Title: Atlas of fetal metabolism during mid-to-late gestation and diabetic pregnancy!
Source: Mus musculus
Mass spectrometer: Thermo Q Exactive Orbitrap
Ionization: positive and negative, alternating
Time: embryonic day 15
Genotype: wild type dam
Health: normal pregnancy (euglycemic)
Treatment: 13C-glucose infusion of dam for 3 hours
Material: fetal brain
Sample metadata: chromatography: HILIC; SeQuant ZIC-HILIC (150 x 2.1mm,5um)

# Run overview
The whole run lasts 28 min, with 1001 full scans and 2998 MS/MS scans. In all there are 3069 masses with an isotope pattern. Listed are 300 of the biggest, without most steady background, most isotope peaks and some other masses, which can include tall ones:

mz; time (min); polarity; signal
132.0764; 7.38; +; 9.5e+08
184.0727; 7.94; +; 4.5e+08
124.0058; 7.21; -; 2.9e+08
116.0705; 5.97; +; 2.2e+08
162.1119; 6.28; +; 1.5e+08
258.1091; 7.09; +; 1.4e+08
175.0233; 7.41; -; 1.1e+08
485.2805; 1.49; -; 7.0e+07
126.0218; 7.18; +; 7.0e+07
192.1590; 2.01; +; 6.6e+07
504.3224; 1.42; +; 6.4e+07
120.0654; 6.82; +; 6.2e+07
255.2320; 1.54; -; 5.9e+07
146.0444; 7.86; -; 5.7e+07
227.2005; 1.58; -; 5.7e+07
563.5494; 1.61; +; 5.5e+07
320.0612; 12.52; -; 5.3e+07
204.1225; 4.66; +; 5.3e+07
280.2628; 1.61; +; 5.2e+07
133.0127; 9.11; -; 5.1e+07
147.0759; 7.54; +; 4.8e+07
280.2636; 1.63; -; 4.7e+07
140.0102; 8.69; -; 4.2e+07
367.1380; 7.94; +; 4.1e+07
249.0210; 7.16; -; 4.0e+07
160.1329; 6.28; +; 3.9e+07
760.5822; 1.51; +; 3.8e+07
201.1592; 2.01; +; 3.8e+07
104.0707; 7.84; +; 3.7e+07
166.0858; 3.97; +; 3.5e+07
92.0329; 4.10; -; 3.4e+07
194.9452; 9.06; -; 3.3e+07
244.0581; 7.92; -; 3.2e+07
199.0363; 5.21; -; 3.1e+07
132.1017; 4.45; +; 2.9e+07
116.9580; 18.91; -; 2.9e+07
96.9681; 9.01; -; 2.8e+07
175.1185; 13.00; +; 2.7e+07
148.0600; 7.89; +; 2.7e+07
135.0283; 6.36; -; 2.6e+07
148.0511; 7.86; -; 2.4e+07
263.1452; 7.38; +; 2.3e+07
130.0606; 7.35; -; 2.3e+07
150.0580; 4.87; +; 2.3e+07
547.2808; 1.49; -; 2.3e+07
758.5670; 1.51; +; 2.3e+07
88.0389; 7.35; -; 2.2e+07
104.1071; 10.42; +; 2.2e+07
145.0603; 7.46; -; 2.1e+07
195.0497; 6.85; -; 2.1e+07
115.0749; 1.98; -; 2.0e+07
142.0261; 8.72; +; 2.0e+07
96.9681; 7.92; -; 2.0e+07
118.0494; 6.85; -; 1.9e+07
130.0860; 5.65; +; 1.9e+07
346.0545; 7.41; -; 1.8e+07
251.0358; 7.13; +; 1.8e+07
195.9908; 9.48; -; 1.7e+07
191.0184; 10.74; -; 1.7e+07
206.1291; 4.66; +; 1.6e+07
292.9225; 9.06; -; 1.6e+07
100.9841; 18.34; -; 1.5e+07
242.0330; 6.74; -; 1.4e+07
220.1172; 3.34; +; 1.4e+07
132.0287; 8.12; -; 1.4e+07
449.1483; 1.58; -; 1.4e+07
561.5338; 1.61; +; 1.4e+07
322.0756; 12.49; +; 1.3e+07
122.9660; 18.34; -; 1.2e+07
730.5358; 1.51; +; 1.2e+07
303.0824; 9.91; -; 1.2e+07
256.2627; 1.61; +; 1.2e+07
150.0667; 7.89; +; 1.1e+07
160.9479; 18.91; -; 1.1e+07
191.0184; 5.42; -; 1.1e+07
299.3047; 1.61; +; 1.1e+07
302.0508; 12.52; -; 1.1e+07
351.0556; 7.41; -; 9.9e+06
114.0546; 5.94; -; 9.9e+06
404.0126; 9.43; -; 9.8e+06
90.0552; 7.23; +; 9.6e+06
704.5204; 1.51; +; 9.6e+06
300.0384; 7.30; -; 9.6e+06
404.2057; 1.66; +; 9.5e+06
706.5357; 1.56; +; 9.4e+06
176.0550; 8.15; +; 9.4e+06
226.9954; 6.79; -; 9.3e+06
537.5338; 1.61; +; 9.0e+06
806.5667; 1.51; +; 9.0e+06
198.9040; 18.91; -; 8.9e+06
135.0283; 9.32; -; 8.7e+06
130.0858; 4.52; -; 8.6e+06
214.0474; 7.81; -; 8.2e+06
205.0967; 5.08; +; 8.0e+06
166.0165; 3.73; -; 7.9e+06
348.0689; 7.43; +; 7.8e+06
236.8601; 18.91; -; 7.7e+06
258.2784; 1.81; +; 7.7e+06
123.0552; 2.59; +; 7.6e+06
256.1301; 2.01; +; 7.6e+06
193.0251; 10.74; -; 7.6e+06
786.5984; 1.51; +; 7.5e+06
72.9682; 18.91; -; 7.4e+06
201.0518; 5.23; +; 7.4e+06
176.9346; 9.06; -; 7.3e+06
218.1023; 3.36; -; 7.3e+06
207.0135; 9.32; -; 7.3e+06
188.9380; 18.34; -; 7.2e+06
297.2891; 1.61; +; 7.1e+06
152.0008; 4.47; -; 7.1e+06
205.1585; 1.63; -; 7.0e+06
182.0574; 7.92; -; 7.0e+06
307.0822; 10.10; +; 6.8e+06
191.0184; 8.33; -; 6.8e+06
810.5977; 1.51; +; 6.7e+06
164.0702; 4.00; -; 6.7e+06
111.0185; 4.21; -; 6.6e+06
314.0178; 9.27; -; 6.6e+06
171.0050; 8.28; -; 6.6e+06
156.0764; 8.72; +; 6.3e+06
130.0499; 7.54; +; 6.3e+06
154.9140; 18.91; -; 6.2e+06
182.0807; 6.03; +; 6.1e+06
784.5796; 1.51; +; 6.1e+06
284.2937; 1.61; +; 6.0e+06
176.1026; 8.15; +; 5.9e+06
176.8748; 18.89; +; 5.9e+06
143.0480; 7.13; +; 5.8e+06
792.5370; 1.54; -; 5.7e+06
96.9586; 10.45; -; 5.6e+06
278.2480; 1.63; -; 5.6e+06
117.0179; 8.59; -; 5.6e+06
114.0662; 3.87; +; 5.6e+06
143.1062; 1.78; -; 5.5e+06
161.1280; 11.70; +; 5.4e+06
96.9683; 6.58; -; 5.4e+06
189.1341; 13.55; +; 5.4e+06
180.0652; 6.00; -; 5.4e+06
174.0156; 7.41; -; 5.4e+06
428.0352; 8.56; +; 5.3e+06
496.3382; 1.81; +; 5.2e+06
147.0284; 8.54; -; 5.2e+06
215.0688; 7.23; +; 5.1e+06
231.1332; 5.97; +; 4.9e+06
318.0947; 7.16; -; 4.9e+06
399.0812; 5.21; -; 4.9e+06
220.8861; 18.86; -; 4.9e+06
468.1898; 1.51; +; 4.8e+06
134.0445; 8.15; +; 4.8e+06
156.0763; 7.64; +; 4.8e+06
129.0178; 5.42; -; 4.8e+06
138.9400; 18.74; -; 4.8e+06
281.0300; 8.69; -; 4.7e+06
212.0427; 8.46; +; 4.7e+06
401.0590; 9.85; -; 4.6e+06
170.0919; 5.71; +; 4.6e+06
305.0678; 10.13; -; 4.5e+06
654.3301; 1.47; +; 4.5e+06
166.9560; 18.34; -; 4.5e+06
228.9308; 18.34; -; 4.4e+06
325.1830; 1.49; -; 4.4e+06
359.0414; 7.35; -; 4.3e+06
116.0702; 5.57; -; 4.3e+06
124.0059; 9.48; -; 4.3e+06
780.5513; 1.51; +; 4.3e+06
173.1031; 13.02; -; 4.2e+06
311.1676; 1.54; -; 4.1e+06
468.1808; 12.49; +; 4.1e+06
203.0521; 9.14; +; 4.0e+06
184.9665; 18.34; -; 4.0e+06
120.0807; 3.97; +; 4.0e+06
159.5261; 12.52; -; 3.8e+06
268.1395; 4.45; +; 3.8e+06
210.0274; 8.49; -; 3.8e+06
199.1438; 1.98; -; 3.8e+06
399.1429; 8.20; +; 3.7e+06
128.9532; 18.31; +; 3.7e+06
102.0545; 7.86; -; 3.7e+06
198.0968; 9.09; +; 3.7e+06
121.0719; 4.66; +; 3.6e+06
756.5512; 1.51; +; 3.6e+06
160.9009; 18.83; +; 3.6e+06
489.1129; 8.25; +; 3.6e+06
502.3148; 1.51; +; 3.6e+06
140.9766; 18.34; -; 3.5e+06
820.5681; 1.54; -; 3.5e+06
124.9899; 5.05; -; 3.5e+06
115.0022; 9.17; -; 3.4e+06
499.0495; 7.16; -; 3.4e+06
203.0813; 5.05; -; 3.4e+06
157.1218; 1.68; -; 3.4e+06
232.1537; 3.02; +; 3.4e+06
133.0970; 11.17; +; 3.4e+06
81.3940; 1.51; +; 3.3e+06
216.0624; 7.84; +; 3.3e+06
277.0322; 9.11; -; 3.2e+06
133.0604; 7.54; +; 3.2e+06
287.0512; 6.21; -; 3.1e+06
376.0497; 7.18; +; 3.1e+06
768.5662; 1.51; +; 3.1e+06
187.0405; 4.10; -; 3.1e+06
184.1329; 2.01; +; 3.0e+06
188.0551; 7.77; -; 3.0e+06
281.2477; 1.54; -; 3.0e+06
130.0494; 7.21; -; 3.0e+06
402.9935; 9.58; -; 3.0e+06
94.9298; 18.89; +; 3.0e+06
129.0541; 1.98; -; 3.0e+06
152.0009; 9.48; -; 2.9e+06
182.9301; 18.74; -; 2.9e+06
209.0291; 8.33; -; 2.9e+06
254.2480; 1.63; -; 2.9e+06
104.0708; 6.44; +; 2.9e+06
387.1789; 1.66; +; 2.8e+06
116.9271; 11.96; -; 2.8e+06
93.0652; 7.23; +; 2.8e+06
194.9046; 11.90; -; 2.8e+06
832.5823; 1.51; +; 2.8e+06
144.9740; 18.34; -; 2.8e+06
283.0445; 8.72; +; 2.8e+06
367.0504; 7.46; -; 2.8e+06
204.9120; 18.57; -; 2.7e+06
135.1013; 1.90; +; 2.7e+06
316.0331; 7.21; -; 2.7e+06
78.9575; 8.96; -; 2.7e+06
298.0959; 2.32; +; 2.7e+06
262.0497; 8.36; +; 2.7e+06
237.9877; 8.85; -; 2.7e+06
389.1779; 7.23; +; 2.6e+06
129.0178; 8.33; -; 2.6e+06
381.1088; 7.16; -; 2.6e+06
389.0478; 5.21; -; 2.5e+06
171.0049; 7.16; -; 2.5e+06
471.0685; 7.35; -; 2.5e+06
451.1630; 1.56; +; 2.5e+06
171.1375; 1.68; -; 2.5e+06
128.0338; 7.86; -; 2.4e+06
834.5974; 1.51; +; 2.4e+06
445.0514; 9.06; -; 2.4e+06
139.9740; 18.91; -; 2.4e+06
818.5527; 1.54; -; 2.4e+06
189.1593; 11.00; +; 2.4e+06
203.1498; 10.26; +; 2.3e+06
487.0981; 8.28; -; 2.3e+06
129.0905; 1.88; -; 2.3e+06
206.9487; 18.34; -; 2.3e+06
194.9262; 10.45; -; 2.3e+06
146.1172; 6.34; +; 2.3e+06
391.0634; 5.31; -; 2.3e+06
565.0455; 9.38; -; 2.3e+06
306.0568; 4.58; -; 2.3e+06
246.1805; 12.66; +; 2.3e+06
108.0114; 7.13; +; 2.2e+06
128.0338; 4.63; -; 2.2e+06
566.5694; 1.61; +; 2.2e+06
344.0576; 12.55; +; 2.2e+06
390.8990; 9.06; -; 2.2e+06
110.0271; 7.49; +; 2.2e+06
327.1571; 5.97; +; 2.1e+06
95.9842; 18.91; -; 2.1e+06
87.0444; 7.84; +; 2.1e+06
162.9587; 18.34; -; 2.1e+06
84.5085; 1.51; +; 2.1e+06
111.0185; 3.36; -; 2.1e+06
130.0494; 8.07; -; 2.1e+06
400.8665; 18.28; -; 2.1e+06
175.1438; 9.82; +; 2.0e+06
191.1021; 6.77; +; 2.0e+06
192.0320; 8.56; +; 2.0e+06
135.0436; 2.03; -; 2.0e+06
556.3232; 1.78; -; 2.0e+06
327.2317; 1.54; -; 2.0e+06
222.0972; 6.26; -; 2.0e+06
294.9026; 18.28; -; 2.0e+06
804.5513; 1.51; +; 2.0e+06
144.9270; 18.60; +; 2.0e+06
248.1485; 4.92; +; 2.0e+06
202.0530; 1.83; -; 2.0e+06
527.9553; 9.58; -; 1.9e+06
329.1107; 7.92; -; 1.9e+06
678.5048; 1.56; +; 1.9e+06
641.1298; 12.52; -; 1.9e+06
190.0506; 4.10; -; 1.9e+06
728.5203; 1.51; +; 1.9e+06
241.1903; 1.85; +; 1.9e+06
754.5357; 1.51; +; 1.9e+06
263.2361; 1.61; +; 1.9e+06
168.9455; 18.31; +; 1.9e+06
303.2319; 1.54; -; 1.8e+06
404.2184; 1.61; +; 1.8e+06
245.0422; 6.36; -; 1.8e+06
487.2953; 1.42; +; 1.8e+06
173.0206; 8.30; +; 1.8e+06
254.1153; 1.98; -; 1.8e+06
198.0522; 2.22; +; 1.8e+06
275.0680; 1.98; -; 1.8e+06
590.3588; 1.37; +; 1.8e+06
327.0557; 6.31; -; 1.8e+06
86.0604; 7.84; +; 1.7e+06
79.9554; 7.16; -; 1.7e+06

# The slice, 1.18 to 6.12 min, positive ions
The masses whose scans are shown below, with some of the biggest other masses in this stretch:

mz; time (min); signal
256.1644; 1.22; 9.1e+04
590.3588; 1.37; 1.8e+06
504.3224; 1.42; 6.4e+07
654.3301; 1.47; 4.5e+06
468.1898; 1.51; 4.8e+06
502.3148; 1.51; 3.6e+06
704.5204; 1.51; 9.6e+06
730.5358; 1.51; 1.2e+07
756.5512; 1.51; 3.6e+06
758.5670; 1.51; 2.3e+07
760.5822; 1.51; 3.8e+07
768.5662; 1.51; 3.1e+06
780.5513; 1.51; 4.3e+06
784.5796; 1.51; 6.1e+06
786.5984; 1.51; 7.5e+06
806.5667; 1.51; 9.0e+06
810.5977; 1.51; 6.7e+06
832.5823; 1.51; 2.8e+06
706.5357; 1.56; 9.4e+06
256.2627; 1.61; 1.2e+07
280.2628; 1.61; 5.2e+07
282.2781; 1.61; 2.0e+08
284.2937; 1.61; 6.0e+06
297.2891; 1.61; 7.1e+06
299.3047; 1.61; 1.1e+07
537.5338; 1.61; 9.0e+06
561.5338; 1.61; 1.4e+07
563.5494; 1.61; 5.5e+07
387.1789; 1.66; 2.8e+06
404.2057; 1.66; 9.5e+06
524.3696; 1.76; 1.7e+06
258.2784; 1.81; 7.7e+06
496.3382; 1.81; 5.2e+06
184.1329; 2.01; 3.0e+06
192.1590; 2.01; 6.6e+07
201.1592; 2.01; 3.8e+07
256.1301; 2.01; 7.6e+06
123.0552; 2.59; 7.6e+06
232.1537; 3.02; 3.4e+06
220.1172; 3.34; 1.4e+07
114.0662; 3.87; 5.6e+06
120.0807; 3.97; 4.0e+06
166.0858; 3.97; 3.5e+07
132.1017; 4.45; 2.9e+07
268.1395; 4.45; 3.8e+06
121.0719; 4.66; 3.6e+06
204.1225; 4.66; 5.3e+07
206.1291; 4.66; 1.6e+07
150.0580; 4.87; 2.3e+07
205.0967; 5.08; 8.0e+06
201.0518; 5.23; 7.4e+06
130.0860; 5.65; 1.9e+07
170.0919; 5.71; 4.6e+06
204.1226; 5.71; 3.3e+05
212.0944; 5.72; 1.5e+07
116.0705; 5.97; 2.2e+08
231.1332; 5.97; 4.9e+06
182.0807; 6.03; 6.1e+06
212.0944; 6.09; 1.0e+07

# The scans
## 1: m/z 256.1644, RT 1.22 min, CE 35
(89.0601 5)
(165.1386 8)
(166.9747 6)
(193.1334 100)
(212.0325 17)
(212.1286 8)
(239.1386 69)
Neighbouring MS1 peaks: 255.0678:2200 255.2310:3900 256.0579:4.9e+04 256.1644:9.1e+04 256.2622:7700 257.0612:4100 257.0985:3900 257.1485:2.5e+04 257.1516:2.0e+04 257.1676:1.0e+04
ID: Likely formula C12H18N2O3 ([M+NH4]+, ion C12H22N3O3+). (p = 0.93).
Peaks:
m/z 239.1386 C12H19N2O3+ (NH3 lost)
m/z 212.1286 C11H18NO3+ (CH4N2 lost)
m/z 193.1334 C11H17N2O+ (CH5NO2 lost)
m/z 165.1386 C10H17N2+ (C2H5NO3 lost)

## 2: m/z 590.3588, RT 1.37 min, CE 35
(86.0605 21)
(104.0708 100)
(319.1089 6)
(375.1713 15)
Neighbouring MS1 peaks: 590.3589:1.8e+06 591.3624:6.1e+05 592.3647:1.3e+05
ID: Level 4: C33H44FN7O2 | [M+H]+.
Peaks:
m/z 375.1713 C21H20FN6+
m/z 319.1089 C17H12FN6+
m/z 104.0708 C4H10NO2+
m/z 86.0605 C4H8NO+

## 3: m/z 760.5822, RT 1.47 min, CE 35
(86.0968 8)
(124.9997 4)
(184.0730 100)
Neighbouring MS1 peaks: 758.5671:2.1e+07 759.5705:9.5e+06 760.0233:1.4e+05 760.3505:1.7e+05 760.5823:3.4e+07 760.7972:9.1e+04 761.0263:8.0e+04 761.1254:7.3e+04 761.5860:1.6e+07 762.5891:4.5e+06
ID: [M+H]+ of PC 34:1, C42H82NO8P (rule-based lipid annotation).
Peaks:
m/z 184.0730 C5H15NO4P+
m/z 124.9997 C2H6O4P+
m/z 86.0968 C5H12N+

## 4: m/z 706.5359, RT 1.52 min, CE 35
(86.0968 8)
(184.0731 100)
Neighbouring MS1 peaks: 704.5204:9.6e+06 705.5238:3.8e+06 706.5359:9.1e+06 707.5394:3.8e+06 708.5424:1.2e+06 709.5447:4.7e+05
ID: Fragments are those of a phosphatidylcholine. Mass fits PC 30:0, C38H76NO8P, as [M+H]+.
Peaks:
m/z 184.0731 C5H15NO4P+
m/z 86.0968 C5H12N+

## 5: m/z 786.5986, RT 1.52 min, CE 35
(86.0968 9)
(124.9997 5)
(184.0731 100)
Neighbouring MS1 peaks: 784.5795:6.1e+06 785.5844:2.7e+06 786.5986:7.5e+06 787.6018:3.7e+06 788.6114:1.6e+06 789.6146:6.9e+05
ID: phosphatidylcholine; PC 36:2; C44H84NO8P; [M+H]+. Sum composition; the individual chains are not resolved.
Peaks:
m/z 184.0731 C5H15NO4P+
m/z 124.9997 C2H6O4P+
m/z 86.0968 C5H12N+

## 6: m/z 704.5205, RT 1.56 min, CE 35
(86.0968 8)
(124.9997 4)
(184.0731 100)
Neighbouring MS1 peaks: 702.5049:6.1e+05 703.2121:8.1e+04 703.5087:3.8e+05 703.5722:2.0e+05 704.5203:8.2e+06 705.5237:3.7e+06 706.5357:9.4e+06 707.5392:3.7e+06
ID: Lipid: PC 30:1 (C38H74NO8P, [M+H]+).
Peaks:
m/z 184.0731 C5H15NO4P+
m/z 124.9997 C2H6O4P+
m/z 86.0968 C5H12N+

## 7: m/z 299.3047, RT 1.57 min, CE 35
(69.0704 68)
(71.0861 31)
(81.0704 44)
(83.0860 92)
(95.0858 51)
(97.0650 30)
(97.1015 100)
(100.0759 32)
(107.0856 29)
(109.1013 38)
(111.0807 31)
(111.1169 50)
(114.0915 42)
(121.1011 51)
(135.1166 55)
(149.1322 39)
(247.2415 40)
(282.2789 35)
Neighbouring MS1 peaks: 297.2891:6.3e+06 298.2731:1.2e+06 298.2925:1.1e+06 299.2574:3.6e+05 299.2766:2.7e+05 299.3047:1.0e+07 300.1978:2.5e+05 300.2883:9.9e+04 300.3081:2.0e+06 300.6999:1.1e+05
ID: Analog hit: FA 18:1 amide | [M+H]+ | delta +17.0265 | +H3N. Ion formula C18H39N2O+. Probably ammonia added, most simply the ammonium adduct of the same compound; the site is not known.
Peaks:
m/z 282.2789 C18H36NO+ (NH3 lost)
m/z 149.1322 C11H17+
m/z 135.1166 C10H15+
m/z 121.1011 C9H13+
m/z 114.0915 C6H12NO+
m/z 111.1169 C8H15+
m/z 111.0807 C7H11O+
m/z 109.1013 C8H13+
m/z 107.0856 C8H11+
m/z 100.0759 C5H10NO+
m/z 97.1015 C7H13+
m/z 97.0650 C6H9O+
m/z 95.0858 C7H11+
m/z 83.0860 C6H11+
m/z 81.0704 C6H9+
m/z 71.0861 C5H11+
m/z 69.0704 C5H9+

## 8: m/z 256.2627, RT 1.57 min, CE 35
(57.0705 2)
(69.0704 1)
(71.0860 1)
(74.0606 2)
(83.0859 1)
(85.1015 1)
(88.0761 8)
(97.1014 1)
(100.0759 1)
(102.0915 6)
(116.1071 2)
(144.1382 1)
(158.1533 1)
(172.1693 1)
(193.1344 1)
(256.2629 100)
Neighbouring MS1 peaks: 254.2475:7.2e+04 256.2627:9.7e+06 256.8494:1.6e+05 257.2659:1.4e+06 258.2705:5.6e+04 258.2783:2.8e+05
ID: Neutral formula C16H33NO ([M+H]+); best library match Palmitamide, SMILES C(CCCCCCCCCC)CCCCC(N)=O. Lipid shorthand: FA 16:0 amide. Chain isomers are possible. Class: Lipids and lipid-like molecules > Fatty Acyls.
Peaks:
m/z 256.2629 precursor
m/z 172.1693 C10H22NO+ (C6H12 lost)
m/z 158.1533 C9H20NO+ (C7H14 lost)
m/z 144.1382 C8H18NO+
m/z 116.1071 C6H14NO+
m/z 102.0915 C5H12NO+
m/z 100.0759 C5H10NO+
m/z 97.1014 C7H13+
m/z 88.0761 C4H10NO+
m/z 85.1015 C6H13+
m/z 83.0859 C6H11+
m/z 74.0606 C3H8NO+
m/z 71.0860 C5H11+
m/z 69.0704 C5H9+
m/z 57.0705 C4H9+

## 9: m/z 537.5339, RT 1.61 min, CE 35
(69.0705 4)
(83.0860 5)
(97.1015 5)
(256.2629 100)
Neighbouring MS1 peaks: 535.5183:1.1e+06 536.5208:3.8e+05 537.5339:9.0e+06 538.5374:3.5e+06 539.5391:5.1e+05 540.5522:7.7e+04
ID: Composition C34H69N2O2+; not identified further. (p = 0.90). Class: Fatty Acyls.
Peaks:
m/z 256.2629 C16H34NO+
m/z 97.1015 C7H13+
m/z 83.0860 C6H11+
m/z 69.0705 C5H9+

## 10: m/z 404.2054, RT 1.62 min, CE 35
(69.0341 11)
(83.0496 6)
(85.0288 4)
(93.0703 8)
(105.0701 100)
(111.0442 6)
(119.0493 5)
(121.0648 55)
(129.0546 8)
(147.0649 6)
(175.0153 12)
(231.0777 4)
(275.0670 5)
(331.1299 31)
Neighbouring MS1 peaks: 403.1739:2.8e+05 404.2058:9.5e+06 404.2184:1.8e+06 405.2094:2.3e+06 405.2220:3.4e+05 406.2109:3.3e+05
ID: Likely formula C22H26O6 ([M+NH4]+, ion C22H30NO6+). (p = 0.95).
Possible structures for C22H26O6 [M+NH4]+ (probability):
Cc1ccc(C2OC3COC(c4ccc(C)cc4)OC3C(C(O)CO)O2)cc1 (0.47)
Cc1ccc(C2OCC(C(O)C(O)C3COC(c4ccc(C)cc4)O3)O2)cc1 (0.09)
Cc1ccccc1C1OC2COC(c3ccccc3C)OC2C(C(O)CO)O1 (0.04)
Cc1ccc(C2OCC(C3OC(c4ccc(C)cc4)OC3C(O)CO)O2)cc1 (0.03)
not listed (0.37)
Peaks:
m/z 147.0649 C6H11O4+
m/z 129.0546 C6H9O3+
m/z 121.0648 C8H9O+
m/z 119.0493 C8H7O+
m/z 111.0442 C6H7O2+
m/z 105.0701 C8H9+
m/z 93.0703 C7H9+
m/z 85.0288 C4H5O2+
m/z 83.0496 C5H7O+
m/z 69.0341 C4H5O+

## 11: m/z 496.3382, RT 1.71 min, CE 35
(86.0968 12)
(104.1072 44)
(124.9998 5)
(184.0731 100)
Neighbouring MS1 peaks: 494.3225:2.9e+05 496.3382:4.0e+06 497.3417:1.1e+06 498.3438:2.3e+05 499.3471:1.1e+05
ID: Level 3: LPC 16:0 | C24H50NO7P | [M+H]+.
Peaks:
m/z 184.0731 C5H15NO4P+
m/z 124.9998 C2H6O4P+
m/z 104.1072 C5H14NO+
m/z 86.0968 C5H12N+

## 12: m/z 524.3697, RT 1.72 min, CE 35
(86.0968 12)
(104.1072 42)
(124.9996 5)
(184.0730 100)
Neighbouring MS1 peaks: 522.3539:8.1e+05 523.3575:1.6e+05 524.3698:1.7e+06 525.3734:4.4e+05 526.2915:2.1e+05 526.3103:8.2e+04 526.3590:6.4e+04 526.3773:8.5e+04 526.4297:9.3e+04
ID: LPC 18:0, C26H54NO7P, [M+H]+; lysophosphatidylcholine by its class-specific fragments. Branching and the place of the chain on the backbone are not determined.
Peaks:
m/z 184.0730 C5H15NO4P+
m/z 124.9996 C2H6O4P+
m/z 104.1072 C5H14NO+
m/z 86.0968 C5H12N+

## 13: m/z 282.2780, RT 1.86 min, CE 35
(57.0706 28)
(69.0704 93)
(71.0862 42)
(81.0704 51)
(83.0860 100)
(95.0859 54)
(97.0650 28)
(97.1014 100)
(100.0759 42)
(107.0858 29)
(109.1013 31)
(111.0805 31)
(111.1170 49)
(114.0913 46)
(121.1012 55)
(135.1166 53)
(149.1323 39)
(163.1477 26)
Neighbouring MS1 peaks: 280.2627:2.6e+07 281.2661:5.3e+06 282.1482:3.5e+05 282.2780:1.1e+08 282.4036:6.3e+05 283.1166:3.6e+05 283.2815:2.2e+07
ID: This mass peaks at the same time as that of scan 7, and the two masses fit one molecule, C18H35NO, as [M+NH4]+ there and [M+H]+ here. That would make the ion C18H36NO+.
Peaks:
m/z 149.1323 C11H17+
m/z 135.1166 C10H15+
m/z 121.1012 C9H13+
m/z 114.0913 C6H12NO+
m/z 111.1170 C8H15+
m/z 111.0805 C7H11O+
m/z 109.1013 C8H13+
m/z 107.0858 C8H11+
m/z 100.0759 C5H10NO+
m/z 97.1014 C7H13+
m/z 97.0650 C6H9O+
m/z 95.0859 C7H11+
m/z 83.0860 C6H11+
m/z 81.0704 C6H9+
m/z 71.0862 C5H11+
m/z 69.0704 C5H9+
m/z 57.0706 C4H9+

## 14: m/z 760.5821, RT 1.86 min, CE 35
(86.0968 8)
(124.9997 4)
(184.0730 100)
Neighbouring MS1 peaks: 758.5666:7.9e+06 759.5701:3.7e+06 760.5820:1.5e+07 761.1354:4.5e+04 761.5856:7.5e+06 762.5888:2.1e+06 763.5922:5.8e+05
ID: [M+H]+ of PC 34:1, C42H82NO8P (rule-based lipid annotation). Sum composition; the individual chains are not resolved.
Peaks:
m/z 184.0730 C5H15NO4P+
m/z 124.9997 C2H6O4P+
m/z 86.0968 C5H12N+

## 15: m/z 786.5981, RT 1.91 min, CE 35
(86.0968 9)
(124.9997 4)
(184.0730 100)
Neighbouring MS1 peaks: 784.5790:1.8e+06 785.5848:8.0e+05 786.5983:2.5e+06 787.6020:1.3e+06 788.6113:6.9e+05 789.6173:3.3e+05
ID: Lipid: PC 36:2 (C44H84NO8P, [M+H]+). Sum composition; the individual chains are not resolved.
Peaks:
m/z 184.0730 C5H15NO4P+
m/z 124.9997 C2H6O4P+
m/z 86.0968 C5H12N+

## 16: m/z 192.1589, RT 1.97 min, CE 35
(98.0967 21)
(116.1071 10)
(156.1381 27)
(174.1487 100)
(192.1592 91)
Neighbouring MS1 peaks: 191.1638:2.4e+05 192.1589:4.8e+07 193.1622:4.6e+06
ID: [M+H]+ of Triisopropanolamine (C9H21NO3); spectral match. OC(C)CN(CC(C)O)CC(C)O.
Peaks:
m/z 192.1592 precursor
m/z 174.1487 C9H20NO2+ (H2O lost)
m/z 156.1381 C9H18NO+ (2 H2O lost)
m/z 116.1071 C6H14NO+ (C3H8O2 lost)
m/z 98.0967 C6H12N+

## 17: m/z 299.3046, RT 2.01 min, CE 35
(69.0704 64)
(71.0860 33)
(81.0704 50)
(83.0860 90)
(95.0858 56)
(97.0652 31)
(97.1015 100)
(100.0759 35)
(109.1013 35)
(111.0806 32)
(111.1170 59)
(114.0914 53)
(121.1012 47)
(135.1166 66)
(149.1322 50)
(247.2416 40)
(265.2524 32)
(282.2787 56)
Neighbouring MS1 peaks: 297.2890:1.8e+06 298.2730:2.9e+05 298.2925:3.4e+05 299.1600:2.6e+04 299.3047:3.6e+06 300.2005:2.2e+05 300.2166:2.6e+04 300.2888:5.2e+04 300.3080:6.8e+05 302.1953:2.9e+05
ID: Level 3: related to FA 18:1 amide, with +H3N (+17.0265 Da). Ion formula C18H39N2O+. Reads as ammonia added, most simply the ammonium adduct of the same compound.
Peaks:
m/z 282.2787 C18H36NO+ (NH3 lost)
m/z 149.1322 C11H17+
m/z 135.1166 C10H15+
m/z 121.1012 C9H13+
m/z 114.0914 C6H12NO+
m/z 111.1170 C8H15+
m/z 111.0806 C7H11O+
m/z 109.1013 C8H13+
m/z 100.0759 C5H10NO+
m/z 97.1015 C7H13+
m/z 97.0652 C6H9O+
m/z 95.0858 C7H11+
m/z 83.0860 C6H11+
m/z 81.0704 C6H9+
m/z 71.0860 C5H11+
m/z 69.0704 C5H9+

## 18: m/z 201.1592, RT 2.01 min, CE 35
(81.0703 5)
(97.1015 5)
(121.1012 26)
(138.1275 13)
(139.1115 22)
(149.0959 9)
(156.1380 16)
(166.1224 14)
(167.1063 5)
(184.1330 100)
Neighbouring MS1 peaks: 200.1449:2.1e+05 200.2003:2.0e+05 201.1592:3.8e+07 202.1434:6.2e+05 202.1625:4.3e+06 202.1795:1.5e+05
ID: Tentatively decanediamide, NC(=O)CCCCCCCCC(N)=O (C10H20N2O2, [M+H]+). (p = 0.63). Class: Fatty Acyls.
Possible structures for C10H20N2O2 [M+H]+ (probability):
decanediamide, NC(=O)CCCCCCCCC(N)=O (0.63)
2-methylnonanediamide, CC(CCCCCCC(N)=O)C(N)=O (0.03)
not listed (0.34)
Peaks:
m/z 184.1330 C10H18NO2+ (NH3 lost)
m/z 166.1224 C10H16NO+ (H2O + NH3 lost)
m/z 156.1380 C9H18NO+ (CH3NO lost)
m/z 139.1115 C9H15O+ (CH6N2O lost)
m/z 138.1275 C9H16N+ (CH5NO2 lost)
m/z 121.1012 C9H13+
m/z 97.1015 C7H13+
m/z 81.0703 C6H9+

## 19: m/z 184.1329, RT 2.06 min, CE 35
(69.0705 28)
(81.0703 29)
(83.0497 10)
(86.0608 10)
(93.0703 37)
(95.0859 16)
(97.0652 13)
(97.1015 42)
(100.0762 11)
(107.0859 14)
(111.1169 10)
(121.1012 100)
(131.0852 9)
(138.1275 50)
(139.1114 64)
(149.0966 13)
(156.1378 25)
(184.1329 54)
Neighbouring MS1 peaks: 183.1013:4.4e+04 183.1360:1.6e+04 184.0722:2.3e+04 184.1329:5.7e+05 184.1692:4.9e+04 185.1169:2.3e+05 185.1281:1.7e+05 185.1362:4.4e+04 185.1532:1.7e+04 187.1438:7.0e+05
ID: Appears at about the same time as scan 18, and the two masses fit one molecule, C10H20N2O2, as [M+H]+ there and [M+H-NH3]+ here. The ion is then C10H18NO2+.
Peaks:
m/z 184.1329 precursor
m/z 156.1378 C9H18NO+ (CO lost)
m/z 149.0966 C10H13O+ (H2O + NH3 lost)
m/z 139.1114 C9H15O+ (CH3NO lost)
m/z 138.1275 C9H16N+ (CH2O2 lost)
m/z 131.0852 C10H11+ (2 H2O + NH3 lost)
m/z 121.1012 C9H13+ (CH5NO2 lost)
m/z 111.1169 C8H15+ (C2H3NO2 lost)
m/z 107.0859 C8H11+ (C2H7NO2 lost)
m/z 100.0762 C5H10NO+ (C5H8O lost)
m/z 97.1015 C7H13+ (C3H5NO2 lost)
m/z 97.0652 C6H9O+ (C4H9NO lost)
m/z 95.0859 C7H11+ (C3H7NO2 lost)
m/z 93.0703 C7H9+ (C3H9NO2 lost)
m/z 86.0608 C4H8NO+ (C6H10O lost)
m/z 83.0497 C5H7O+
m/z 81.0703 C6H9+
m/z 69.0705 C5H9+

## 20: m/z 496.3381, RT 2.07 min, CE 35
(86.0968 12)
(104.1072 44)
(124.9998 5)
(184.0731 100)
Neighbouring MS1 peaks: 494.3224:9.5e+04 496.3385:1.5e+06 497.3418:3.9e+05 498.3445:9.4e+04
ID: lysophosphatidylcholine; LPC 16:0; C24H50NO7P; [M+H]+.
Peaks:
m/z 184.0731 C5H15NO4P+
m/z 124.9998 C2H6O4P+
m/z 104.1072 C5H14NO+
m/z 86.0968 C5H12N+

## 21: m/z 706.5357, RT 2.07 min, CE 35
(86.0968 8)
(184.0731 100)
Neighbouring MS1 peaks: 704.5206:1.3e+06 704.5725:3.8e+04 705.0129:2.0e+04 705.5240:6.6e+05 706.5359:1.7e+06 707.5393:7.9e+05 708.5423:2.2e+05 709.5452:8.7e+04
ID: Level 3: PC 30:0 | C38H76NO8P | [M+H]+.
Peaks:
m/z 184.0731 C5H15NO4P+
m/z 86.0968 C5H12N+

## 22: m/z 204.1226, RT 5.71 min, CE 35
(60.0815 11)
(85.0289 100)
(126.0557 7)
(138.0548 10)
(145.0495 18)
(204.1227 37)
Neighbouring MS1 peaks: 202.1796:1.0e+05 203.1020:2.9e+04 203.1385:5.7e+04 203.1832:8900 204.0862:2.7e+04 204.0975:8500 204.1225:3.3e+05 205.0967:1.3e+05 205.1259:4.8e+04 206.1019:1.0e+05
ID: Composition C9H18NO4+; not identified further. (p = 1.00).
Peaks:
m/z 204.1227 precursor
m/z 145.0495 C6H9O4+ (C3H9N lost)
m/z 138.0548 C7H8NO2+
m/z 126.0557 C6H8NO2+
m/z 85.0289 C4H5O2+
m/z 60.0815 C3H10N+

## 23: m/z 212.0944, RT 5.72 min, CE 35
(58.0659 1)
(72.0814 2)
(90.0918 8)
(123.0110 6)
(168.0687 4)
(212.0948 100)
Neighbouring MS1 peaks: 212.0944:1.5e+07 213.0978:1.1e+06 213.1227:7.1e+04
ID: Composition C7H18NO4S+; not identified further. (p = 1.00).
Peaks:
m/z 212.0948 precursor
m/z 168.0687 C5H14NO3S+ (C2H4O lost)
m/z 123.0110 C3H7O3S+ (C4H11NO lost)
m/z 90.0918 C4H12NO+
m/z 72.0814 C4H10N+
m/z 58.0659 C3H8N+

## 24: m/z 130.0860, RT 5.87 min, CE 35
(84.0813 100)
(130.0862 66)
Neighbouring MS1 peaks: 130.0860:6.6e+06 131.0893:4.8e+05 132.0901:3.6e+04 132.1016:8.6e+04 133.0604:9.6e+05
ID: Composition C6H12NO2+; not identified further. (p = 1.00).
Peaks:
m/z 130.0862 precursor
m/z 84.0813 C5H10N+ (CH2O2 lost)

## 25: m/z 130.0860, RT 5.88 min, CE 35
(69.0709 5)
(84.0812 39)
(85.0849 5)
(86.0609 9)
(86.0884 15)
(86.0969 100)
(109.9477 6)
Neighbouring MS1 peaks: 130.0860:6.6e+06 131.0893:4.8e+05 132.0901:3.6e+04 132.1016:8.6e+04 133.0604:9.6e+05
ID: Likely formula C6H11NO2 ([M+H]+, ion C6H12NO2+). (p = 0.99).
Possible structures for C6H11NO2 [M+H]+ (probability):
Pipecolic acid, O=C(O)C1CCCCN1 (0.27)
2-iminohexanoic acid, CCCCC(=N)C(=O)O (0.04)
1-Piperidine carboxylic acid, O=C(O)N1CCCCC1 (0.04)
2-imino-3-methylpentanoic acid, CCC(C)C(=N)C(=O)O (0.03)
not listed (0.62)
Peaks:
m/z 86.0969 C5H12N+ (CO2 lost)
m/z 86.0609 C4H8NO+ (C2H4O lost)
m/z 84.0812 C5H10N+ (CH2O2 lost)

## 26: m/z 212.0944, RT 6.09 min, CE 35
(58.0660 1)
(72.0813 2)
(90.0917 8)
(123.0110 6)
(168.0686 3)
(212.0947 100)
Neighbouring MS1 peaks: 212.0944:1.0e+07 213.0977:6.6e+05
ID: Composition C7H18NO4S+; not identified further. (p = 1.00). Class: Organic sulfonic acids and derivatives.
Peaks:
m/z 212.0947 precursor
m/z 168.0686 C5H14NO3S+ (C2H4O lost)
m/z 123.0110 C3H7O3S+ (C4H11NO lost)
m/z 90.0917 C4H12NO+
m/z 72.0813 C4H10N+
m/z 58.0660 C3H8N+

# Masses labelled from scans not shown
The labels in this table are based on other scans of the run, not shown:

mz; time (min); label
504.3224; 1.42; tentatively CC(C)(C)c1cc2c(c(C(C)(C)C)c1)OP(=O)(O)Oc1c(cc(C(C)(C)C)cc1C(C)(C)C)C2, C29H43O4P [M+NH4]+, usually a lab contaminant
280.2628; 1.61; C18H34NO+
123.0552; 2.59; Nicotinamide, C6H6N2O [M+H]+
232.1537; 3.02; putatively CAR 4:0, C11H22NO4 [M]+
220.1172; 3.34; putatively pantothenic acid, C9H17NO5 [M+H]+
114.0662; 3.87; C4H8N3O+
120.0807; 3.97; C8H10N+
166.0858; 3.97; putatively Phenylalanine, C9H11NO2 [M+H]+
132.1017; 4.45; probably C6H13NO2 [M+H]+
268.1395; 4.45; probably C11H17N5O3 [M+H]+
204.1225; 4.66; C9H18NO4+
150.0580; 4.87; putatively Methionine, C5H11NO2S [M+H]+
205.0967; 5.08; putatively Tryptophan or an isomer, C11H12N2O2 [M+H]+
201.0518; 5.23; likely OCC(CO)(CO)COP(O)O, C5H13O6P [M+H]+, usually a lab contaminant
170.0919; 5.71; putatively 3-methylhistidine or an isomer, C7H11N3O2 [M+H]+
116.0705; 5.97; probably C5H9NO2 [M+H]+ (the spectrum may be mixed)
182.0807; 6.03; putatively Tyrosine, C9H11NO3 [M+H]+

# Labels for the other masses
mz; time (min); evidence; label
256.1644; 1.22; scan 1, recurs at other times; probably C12H18N2O3 [M+NH4]+ (perhaps background, or a peak's tail)
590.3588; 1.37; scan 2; probably C33H44FN7O2 [M+H]+
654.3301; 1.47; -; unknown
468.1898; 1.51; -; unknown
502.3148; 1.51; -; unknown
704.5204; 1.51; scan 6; PC 30:1, C38H74NO8P [M+H]+
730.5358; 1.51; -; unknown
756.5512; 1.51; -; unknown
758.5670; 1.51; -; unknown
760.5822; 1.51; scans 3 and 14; PC 34:1, C42H82NO8P [M+H]+
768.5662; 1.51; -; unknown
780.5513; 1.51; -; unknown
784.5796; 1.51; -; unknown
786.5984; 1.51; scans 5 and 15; PC 36:2, C44H84NO8P [M+H]+
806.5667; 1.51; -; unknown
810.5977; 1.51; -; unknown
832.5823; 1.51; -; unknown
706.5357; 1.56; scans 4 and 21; PC 30:0, C38H76NO8P [M+H]+
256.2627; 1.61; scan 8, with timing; putatively Palmitamide or an isomer, C16H33NO [M+H]+, usually a lab contaminant, though it may just be an in-source fragment of the molecule that gives 537.5338 (C34H69N2O2+)
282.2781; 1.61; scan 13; C18H36NO+, which with 299.3047 and 563.5494 fits [M+H]+ of C18H35NO
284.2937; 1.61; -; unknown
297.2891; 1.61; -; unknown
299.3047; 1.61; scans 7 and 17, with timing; probably [M+NH4]+ of the molecule that gives 282.2781 (C18H35NO)
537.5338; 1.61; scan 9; C34H69N2O2+
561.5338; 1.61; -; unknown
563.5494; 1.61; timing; probably [2M+H]+ of the molecule that gives 282.2781 (C18H35NO)
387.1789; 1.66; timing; probably [M+H]+ of the molecule that gives 404.2057 (C22H26O6)
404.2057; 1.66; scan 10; probably C22H26O6 [M+NH4]+
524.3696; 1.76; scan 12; LPC 18:0, C26H54NO7P [M+H]+
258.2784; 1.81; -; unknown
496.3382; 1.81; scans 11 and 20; LPC 16:0, C24H50NO7P [M+H]+
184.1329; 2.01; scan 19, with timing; probably [M+H-NH3]+ of the molecule that gives 201.1592 (tentatively decanediamide)
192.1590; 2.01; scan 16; putatively Triisopropanolamine, C9H21NO3 [M+H]+, usually a lab contaminant
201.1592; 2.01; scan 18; tentatively decanediamide, C10H20N2O2 [M+H]+
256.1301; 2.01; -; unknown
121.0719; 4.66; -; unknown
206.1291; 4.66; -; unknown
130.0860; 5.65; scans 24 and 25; probably C6H11NO2 [M+H]+
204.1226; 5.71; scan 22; C9H18NO4+
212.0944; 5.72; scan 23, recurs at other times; C7H18NO4S+ (perhaps background, or a peak's tail)
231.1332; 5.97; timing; probably [2M+H]+ of the molecule that gives 116.0705 (C5H9NO2)
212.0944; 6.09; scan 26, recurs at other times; C7H18NO4S+ (perhaps background, or a peak's tail)

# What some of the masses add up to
- At 1.61 min, 3 masses probably come from one molecule, C18H35NO: 282.2781 [M+H]+, 299.3047 [M+NH4]+ and 563.5494 [2M+H]+.
- At 1.66 min, 2 masses probably come from one molecule, C22H26O6: 404.2057 [M+NH4]+ and 387.1789 [M+H]+.
- At 2.01 min, 2 masses probably come from one molecule, tentatively decanediamide (C10H20N2O2): 201.1592 [M+H]+ and 184.1329 [M+H-NH3]+.
- At 5.97 min, 2 masses probably come from one molecule, C5H9NO2: 116.0705 [M+H]+ and 231.1332 [2M+H]+.